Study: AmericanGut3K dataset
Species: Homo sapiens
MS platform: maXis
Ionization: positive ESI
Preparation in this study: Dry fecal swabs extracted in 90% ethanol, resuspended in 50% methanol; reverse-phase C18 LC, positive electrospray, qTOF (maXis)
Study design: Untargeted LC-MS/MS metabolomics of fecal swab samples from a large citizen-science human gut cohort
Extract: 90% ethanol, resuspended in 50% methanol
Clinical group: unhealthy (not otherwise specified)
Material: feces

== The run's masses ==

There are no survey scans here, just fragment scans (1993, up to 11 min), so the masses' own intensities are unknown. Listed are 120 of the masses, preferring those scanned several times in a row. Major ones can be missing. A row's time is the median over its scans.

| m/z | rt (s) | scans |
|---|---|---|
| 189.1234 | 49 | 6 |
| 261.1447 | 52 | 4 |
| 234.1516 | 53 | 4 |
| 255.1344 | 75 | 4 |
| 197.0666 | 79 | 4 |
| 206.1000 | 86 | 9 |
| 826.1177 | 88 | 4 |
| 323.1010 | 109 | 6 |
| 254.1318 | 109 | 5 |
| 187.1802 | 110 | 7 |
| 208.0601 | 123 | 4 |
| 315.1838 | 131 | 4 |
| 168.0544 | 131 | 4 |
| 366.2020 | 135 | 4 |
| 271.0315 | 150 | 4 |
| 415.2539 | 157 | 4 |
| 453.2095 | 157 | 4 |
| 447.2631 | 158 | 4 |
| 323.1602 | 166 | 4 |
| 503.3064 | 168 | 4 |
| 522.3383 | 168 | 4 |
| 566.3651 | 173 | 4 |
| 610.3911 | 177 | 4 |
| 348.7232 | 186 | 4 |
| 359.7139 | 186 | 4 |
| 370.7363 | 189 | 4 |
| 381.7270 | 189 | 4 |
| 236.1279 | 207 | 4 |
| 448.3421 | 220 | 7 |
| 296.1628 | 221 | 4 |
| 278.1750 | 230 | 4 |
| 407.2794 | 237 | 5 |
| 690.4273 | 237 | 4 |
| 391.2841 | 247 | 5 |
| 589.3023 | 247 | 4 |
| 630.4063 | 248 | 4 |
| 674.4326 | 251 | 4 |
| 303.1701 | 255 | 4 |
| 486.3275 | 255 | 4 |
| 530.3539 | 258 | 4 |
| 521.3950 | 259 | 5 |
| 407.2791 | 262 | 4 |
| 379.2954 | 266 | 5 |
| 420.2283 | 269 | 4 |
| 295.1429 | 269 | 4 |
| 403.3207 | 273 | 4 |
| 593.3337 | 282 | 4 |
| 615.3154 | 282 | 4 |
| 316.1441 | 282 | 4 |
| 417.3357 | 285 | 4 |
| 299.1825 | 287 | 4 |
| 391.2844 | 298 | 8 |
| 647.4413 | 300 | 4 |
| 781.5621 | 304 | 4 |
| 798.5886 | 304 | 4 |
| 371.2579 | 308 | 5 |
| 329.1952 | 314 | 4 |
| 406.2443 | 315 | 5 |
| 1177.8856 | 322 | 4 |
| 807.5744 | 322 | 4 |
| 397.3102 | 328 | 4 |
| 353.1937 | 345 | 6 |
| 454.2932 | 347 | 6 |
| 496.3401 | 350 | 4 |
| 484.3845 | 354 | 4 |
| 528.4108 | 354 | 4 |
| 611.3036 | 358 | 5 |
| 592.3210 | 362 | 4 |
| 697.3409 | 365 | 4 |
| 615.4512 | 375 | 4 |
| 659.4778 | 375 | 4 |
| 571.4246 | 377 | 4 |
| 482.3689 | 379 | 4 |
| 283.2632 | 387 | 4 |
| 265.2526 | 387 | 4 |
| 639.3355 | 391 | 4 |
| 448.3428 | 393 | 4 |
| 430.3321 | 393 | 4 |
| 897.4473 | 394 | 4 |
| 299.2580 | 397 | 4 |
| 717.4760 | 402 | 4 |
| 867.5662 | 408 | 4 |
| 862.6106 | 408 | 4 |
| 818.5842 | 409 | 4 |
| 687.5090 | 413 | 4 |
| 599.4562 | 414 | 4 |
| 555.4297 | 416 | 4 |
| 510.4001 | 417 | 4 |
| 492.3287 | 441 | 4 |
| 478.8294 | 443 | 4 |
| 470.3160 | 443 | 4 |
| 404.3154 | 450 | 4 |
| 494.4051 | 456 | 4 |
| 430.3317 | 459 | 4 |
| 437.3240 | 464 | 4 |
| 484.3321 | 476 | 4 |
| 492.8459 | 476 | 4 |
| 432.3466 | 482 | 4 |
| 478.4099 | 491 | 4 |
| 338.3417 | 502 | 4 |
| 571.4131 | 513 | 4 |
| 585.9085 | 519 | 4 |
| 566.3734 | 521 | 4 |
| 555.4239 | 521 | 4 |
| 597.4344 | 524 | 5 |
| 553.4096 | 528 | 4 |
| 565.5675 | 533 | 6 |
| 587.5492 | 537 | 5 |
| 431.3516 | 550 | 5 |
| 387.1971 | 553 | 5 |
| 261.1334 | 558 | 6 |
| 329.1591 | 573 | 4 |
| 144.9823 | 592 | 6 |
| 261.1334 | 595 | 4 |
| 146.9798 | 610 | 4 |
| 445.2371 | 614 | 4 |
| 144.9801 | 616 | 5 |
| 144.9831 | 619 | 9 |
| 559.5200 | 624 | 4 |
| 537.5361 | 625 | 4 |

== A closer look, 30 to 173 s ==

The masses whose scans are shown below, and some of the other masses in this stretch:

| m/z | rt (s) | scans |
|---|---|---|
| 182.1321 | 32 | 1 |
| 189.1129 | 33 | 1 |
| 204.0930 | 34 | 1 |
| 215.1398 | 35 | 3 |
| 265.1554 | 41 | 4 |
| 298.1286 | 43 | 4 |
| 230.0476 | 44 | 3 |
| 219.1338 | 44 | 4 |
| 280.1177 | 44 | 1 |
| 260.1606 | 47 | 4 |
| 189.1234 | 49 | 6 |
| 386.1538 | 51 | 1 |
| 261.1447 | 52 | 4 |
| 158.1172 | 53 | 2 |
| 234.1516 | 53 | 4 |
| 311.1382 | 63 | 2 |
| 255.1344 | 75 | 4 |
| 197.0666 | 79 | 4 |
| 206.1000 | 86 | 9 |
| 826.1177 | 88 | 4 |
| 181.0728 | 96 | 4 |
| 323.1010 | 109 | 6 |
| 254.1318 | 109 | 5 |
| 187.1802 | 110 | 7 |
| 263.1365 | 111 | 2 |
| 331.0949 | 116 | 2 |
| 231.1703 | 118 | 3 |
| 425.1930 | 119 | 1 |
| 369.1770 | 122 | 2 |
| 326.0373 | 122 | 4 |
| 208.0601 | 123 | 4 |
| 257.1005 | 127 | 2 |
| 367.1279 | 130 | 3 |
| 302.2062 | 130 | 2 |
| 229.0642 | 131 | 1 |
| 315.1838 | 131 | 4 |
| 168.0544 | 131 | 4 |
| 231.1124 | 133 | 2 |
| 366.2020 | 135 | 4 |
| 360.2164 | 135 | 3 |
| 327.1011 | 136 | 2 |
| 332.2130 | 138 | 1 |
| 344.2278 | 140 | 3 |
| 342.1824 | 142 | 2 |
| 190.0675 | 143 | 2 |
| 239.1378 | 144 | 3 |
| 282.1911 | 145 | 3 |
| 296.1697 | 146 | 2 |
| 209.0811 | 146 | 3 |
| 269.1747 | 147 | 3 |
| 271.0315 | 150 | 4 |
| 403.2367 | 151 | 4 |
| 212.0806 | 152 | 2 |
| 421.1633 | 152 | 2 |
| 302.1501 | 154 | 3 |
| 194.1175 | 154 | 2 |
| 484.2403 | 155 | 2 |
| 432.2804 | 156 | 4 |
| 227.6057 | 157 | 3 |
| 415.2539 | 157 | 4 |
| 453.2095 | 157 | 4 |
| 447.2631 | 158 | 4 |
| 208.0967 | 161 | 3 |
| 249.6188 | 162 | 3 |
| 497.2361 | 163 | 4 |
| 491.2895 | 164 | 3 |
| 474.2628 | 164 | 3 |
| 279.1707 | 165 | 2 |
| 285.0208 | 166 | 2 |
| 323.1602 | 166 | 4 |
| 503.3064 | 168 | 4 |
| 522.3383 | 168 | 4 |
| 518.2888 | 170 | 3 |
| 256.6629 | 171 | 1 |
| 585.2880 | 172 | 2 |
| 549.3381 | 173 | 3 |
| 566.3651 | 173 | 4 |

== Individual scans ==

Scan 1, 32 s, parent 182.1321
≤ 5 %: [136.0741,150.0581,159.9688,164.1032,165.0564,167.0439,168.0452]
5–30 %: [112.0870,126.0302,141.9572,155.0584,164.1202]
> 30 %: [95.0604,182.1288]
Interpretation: Not annotated.

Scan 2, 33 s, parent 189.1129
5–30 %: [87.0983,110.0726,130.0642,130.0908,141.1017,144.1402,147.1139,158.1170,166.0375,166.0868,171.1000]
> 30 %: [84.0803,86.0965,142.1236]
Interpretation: Low-mass fragments fit 86.0965 C5H12N+, 84.0803 C5H10N+. Often a marker: 86.0965 (leucine or isoleucine immonium), 84.0803 (lysine or pipecolate immonium); isomers are possible.

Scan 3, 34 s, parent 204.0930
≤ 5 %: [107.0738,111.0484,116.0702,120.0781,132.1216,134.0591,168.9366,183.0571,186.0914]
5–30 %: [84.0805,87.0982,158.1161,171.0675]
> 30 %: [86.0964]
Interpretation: Unassigned.

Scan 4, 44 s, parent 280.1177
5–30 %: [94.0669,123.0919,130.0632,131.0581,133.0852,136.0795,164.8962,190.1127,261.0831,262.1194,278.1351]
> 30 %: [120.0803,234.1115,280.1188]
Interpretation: Ion C14H18NO5+, likely [M+H]+ of C14H17NO5; structure open.

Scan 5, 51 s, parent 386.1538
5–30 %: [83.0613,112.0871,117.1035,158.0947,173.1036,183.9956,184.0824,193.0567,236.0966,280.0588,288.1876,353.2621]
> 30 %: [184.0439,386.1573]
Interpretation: Low-mass fragments fit 112.0871 C5H10N3+.

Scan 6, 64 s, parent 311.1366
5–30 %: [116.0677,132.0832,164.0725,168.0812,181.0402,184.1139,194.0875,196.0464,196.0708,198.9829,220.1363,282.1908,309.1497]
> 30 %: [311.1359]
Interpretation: Low-mass fragments fit 168.0812 C12H10N+.

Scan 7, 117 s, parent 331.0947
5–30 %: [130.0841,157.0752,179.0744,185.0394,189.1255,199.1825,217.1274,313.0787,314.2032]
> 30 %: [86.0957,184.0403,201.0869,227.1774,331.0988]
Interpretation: Low-mass fragments fit 86.0957 C5H12N+. Often a marker: 86.0957 (leucine or isoleucine immonium); isomers are possible.

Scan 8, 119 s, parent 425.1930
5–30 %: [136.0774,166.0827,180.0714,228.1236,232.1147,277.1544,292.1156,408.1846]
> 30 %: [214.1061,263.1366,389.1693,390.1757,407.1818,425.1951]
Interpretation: Mass differences fit H2O to 407.1818.

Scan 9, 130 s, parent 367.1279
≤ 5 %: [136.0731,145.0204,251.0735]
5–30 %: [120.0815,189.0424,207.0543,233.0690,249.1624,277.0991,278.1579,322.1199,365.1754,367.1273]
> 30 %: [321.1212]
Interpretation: Tentative composition C20H19N2O5+. This scan alone may not settle the call.

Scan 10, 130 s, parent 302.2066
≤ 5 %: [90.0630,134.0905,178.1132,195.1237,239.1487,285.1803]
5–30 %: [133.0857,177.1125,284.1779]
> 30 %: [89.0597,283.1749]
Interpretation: Probably not a sample metabolite as such: magnesium adduct ion, MgC16H31O2Na+.

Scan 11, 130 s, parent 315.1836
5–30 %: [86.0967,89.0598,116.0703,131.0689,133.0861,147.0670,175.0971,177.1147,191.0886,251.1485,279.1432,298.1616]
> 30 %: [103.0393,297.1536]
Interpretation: Probably not a sample metabolite as such: magnesium adduct ion, MgC15H31O3S+.

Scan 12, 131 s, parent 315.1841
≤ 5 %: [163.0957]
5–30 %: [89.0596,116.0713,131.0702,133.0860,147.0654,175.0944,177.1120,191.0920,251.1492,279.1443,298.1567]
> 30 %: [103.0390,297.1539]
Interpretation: Probably not a sample metabolite as such: magnesium adduct ion, MgC15H31O3S+.

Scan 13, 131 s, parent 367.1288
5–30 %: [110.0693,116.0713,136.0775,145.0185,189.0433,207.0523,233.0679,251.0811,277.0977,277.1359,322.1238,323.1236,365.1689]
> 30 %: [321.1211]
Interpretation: Tentative composition C20H19N2O5+.

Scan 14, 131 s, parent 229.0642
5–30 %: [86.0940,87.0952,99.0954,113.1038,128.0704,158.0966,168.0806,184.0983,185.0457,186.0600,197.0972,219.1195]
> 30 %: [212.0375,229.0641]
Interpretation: Tentative composition C9H13N2O3S+. The call may need more than this one scan.

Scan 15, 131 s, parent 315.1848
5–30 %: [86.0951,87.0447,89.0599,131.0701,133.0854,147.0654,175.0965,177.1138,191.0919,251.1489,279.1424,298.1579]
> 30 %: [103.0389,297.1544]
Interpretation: Probably not a sample metabolite as such: magnesium adduct ion, MgC15H31O3S+.

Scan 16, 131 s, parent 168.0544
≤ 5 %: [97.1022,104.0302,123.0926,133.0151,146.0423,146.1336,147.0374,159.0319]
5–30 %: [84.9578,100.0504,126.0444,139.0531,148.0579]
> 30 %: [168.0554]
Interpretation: Mass differences fit C2H2O to 126.0444.

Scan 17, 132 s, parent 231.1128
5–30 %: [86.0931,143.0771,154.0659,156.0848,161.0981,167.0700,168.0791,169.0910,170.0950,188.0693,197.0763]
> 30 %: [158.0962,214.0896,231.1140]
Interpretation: The ion is C13H15N2O2+.

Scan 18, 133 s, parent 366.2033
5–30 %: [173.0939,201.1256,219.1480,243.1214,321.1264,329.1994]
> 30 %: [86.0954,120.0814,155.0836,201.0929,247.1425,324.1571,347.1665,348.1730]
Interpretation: Tentative composition C18H28N3O5+. This scan alone may not settle the call.

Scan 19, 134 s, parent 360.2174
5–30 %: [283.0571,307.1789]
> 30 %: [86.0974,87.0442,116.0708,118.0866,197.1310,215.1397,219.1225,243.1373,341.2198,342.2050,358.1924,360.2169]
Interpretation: Low-mass fragments fit 118.0866 C5H12NO2+, 116.0708 C5H10NO2+, 87.0442 C4H7O2+.

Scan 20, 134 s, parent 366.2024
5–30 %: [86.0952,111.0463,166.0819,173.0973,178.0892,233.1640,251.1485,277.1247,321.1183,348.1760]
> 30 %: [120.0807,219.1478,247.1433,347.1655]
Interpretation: Tentative composition C18H28N3O5+.

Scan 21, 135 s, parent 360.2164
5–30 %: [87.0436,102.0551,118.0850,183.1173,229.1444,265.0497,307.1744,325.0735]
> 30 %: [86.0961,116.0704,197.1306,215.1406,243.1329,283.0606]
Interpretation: Tentative composition C21H30NO4+.

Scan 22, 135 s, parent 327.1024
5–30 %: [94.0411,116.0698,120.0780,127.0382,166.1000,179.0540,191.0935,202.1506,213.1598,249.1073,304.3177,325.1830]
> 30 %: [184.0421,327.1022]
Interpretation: Low-mass fragments fit 116.0698 C5H10NO2+.

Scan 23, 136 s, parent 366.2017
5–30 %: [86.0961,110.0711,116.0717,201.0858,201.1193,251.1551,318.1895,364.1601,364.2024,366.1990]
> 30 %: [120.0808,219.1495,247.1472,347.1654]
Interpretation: Tentative composition C18H28N3O5+.

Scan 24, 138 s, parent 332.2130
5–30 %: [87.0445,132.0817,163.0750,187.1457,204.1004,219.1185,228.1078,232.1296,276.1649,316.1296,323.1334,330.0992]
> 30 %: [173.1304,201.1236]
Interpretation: Low-mass fragments fit 87.0445 C4H7O2+.

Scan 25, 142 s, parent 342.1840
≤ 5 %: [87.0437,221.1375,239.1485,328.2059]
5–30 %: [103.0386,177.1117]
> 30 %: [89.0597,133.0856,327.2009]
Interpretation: Probably not a sample metabolite as such: magnesium adduct ion, MgC18H28N3S+.

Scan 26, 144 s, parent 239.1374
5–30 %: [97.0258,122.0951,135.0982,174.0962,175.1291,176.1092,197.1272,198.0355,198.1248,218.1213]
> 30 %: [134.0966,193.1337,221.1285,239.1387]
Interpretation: Mass differences fit C2H2O to 197.1272. Low-mass fragments fit 134.0966 C9H12N+.

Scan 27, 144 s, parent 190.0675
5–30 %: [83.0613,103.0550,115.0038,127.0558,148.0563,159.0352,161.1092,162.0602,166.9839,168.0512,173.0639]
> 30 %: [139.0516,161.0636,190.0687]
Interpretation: Mass differences fit C2H2O to 148.0563.

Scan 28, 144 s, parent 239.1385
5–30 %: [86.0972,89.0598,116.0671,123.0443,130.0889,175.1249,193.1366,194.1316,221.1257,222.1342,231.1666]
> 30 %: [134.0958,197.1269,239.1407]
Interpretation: Mass differences fit C2H2O to 197.1269. Low-mass fragments fit 134.0958 C9H12N+, 123.0443 C7H7O2+, 89.0598 C4H9O2+.

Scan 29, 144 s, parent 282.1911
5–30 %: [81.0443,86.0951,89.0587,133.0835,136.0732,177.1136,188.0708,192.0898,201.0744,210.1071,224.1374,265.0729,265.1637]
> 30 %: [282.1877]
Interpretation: Mass differences fit NH3 to 265.1637. Low-mass fragments fit 81.0443 C4H5N2+.

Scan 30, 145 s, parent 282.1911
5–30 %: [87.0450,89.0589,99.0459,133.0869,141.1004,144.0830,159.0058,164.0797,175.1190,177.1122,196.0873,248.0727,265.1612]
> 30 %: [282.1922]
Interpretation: The ion is C12H28NO6+. This scan alone may not settle the call.

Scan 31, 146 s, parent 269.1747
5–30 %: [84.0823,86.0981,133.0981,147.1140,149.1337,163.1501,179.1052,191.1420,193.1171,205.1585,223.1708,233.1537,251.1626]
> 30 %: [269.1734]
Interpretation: Mass differences fit 2 H2O to 233.1537, CH2O2 + H2O to 205.1585.

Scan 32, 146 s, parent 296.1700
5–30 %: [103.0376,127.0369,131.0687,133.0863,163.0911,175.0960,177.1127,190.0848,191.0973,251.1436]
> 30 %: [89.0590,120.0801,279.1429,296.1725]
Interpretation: Mass differences fit NH3 to 279.1429. Candidate ion formulas, none certain: C12H26NO7+ 0.79. Under C12H26NO7+: fragments: 279.1429 C12H23O7+, 177.1127 C8H17O4+, 175.0960 C8H15O4+, 133.0863 C6H13O3+, 89.0590 C4H9O2+.

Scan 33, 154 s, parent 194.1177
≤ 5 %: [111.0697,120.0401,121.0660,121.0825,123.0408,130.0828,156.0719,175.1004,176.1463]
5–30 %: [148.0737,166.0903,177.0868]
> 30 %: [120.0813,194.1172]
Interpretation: Tentative composition C11H16NO2+. This ion alone may not settle the call.
Peak assignments: 194.1172 = C11H16NO2+ precursor; 120.0813 = C8H10N+ loss of C3H6O2

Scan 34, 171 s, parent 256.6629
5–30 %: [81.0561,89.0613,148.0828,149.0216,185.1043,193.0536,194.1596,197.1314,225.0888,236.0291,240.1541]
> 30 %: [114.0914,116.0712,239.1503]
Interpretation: No confident match or formula.

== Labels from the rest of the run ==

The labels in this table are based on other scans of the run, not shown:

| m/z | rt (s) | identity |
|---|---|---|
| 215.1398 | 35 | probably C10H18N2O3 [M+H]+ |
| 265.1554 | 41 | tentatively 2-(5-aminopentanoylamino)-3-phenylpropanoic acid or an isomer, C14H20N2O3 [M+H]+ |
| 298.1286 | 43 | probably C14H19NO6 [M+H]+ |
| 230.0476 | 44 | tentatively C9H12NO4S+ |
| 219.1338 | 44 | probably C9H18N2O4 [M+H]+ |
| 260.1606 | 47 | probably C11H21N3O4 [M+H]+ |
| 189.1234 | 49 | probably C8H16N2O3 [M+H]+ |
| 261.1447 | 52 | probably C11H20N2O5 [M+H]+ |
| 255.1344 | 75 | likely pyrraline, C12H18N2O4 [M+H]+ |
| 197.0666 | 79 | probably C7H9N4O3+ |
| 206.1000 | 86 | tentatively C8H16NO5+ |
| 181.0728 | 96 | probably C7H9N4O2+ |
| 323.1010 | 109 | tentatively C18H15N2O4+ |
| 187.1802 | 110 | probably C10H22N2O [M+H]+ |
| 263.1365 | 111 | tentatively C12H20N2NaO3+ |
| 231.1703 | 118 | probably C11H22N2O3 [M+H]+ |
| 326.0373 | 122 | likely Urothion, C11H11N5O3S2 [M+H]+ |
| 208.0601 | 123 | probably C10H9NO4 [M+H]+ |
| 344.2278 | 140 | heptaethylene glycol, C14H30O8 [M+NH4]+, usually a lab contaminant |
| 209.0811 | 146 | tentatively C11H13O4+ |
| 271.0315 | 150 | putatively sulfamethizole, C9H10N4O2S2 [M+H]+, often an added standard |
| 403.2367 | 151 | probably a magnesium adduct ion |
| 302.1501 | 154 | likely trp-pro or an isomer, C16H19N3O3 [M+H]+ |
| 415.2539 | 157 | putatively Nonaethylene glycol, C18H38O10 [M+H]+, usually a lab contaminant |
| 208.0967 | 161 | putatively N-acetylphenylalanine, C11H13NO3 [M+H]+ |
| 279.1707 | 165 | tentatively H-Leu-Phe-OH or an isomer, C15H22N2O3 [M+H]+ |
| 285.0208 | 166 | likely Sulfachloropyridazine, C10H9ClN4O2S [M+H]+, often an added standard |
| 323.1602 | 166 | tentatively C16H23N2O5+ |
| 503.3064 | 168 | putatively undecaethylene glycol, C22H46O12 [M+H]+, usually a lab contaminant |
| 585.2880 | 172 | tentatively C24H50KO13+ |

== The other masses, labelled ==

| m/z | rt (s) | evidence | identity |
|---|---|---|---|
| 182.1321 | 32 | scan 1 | unassigned |
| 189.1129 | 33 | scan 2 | unassigned |
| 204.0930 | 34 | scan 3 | unassigned |
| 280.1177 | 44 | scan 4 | probably C14H17NO5 [M+H]+ |
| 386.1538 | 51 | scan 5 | unassigned |
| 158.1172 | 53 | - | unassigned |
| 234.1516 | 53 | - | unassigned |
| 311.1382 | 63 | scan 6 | unassigned |
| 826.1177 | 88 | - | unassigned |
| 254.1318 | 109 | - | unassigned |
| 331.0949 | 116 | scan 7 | unassigned |
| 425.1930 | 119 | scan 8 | unassigned |
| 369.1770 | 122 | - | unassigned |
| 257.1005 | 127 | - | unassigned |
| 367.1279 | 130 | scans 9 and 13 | tentatively C20H19N2O5+ |
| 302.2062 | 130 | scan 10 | probably a magnesium adduct ion |
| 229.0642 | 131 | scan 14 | tentatively C9H13N2O3S+ |
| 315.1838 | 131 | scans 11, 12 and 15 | probably a magnesium adduct ion |
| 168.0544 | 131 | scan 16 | unassigned |
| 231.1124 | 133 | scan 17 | probably C13H15N2O2+ |
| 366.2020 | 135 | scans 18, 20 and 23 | tentatively C18H28N3O5+ |
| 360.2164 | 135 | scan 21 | tentatively C21H30NO4+ |
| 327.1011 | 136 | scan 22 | unassigned |
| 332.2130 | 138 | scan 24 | unassigned |
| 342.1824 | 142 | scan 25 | probably a magnesium adduct ion |
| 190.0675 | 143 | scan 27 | unassigned |
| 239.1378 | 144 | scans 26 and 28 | unassigned |
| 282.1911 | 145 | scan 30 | probably C12H28NO6+ |
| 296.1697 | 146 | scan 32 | unassigned |
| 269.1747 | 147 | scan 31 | unassigned |
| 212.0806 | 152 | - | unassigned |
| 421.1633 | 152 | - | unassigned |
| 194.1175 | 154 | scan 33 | tentatively C11H16NO2+ |
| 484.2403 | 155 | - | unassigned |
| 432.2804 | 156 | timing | probably [M+NH4]+ of the molecule that gives 415.2539 (putatively Nonaethylene glycol), usually a lab contaminant |
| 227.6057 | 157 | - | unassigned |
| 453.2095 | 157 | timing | probably [M+K]+ of the molecule that gives 415.2539 (putatively Nonaethylene glycol), usually a lab contaminant |
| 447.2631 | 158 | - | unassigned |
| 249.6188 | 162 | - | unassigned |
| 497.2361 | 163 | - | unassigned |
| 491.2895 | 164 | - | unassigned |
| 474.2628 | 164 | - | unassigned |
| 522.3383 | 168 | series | probably a PEG-type polymer or detergent, one of a series 44.026 Da apart in neutral mass |
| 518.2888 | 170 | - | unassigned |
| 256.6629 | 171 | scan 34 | unassigned |
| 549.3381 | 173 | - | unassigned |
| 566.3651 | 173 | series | probably a PEG-type polymer or detergent, one of a series 44.026 Da apart in neutral mass |

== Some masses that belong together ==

- At 157 s, 3 masses probably come from one molecule, putatively Nonaethylene glycol (C18H38O10), usually a lab contaminant: 415.2539 [M+H]+, 432.2804 [M+NH4]+ and 453.2095 [M+K]+.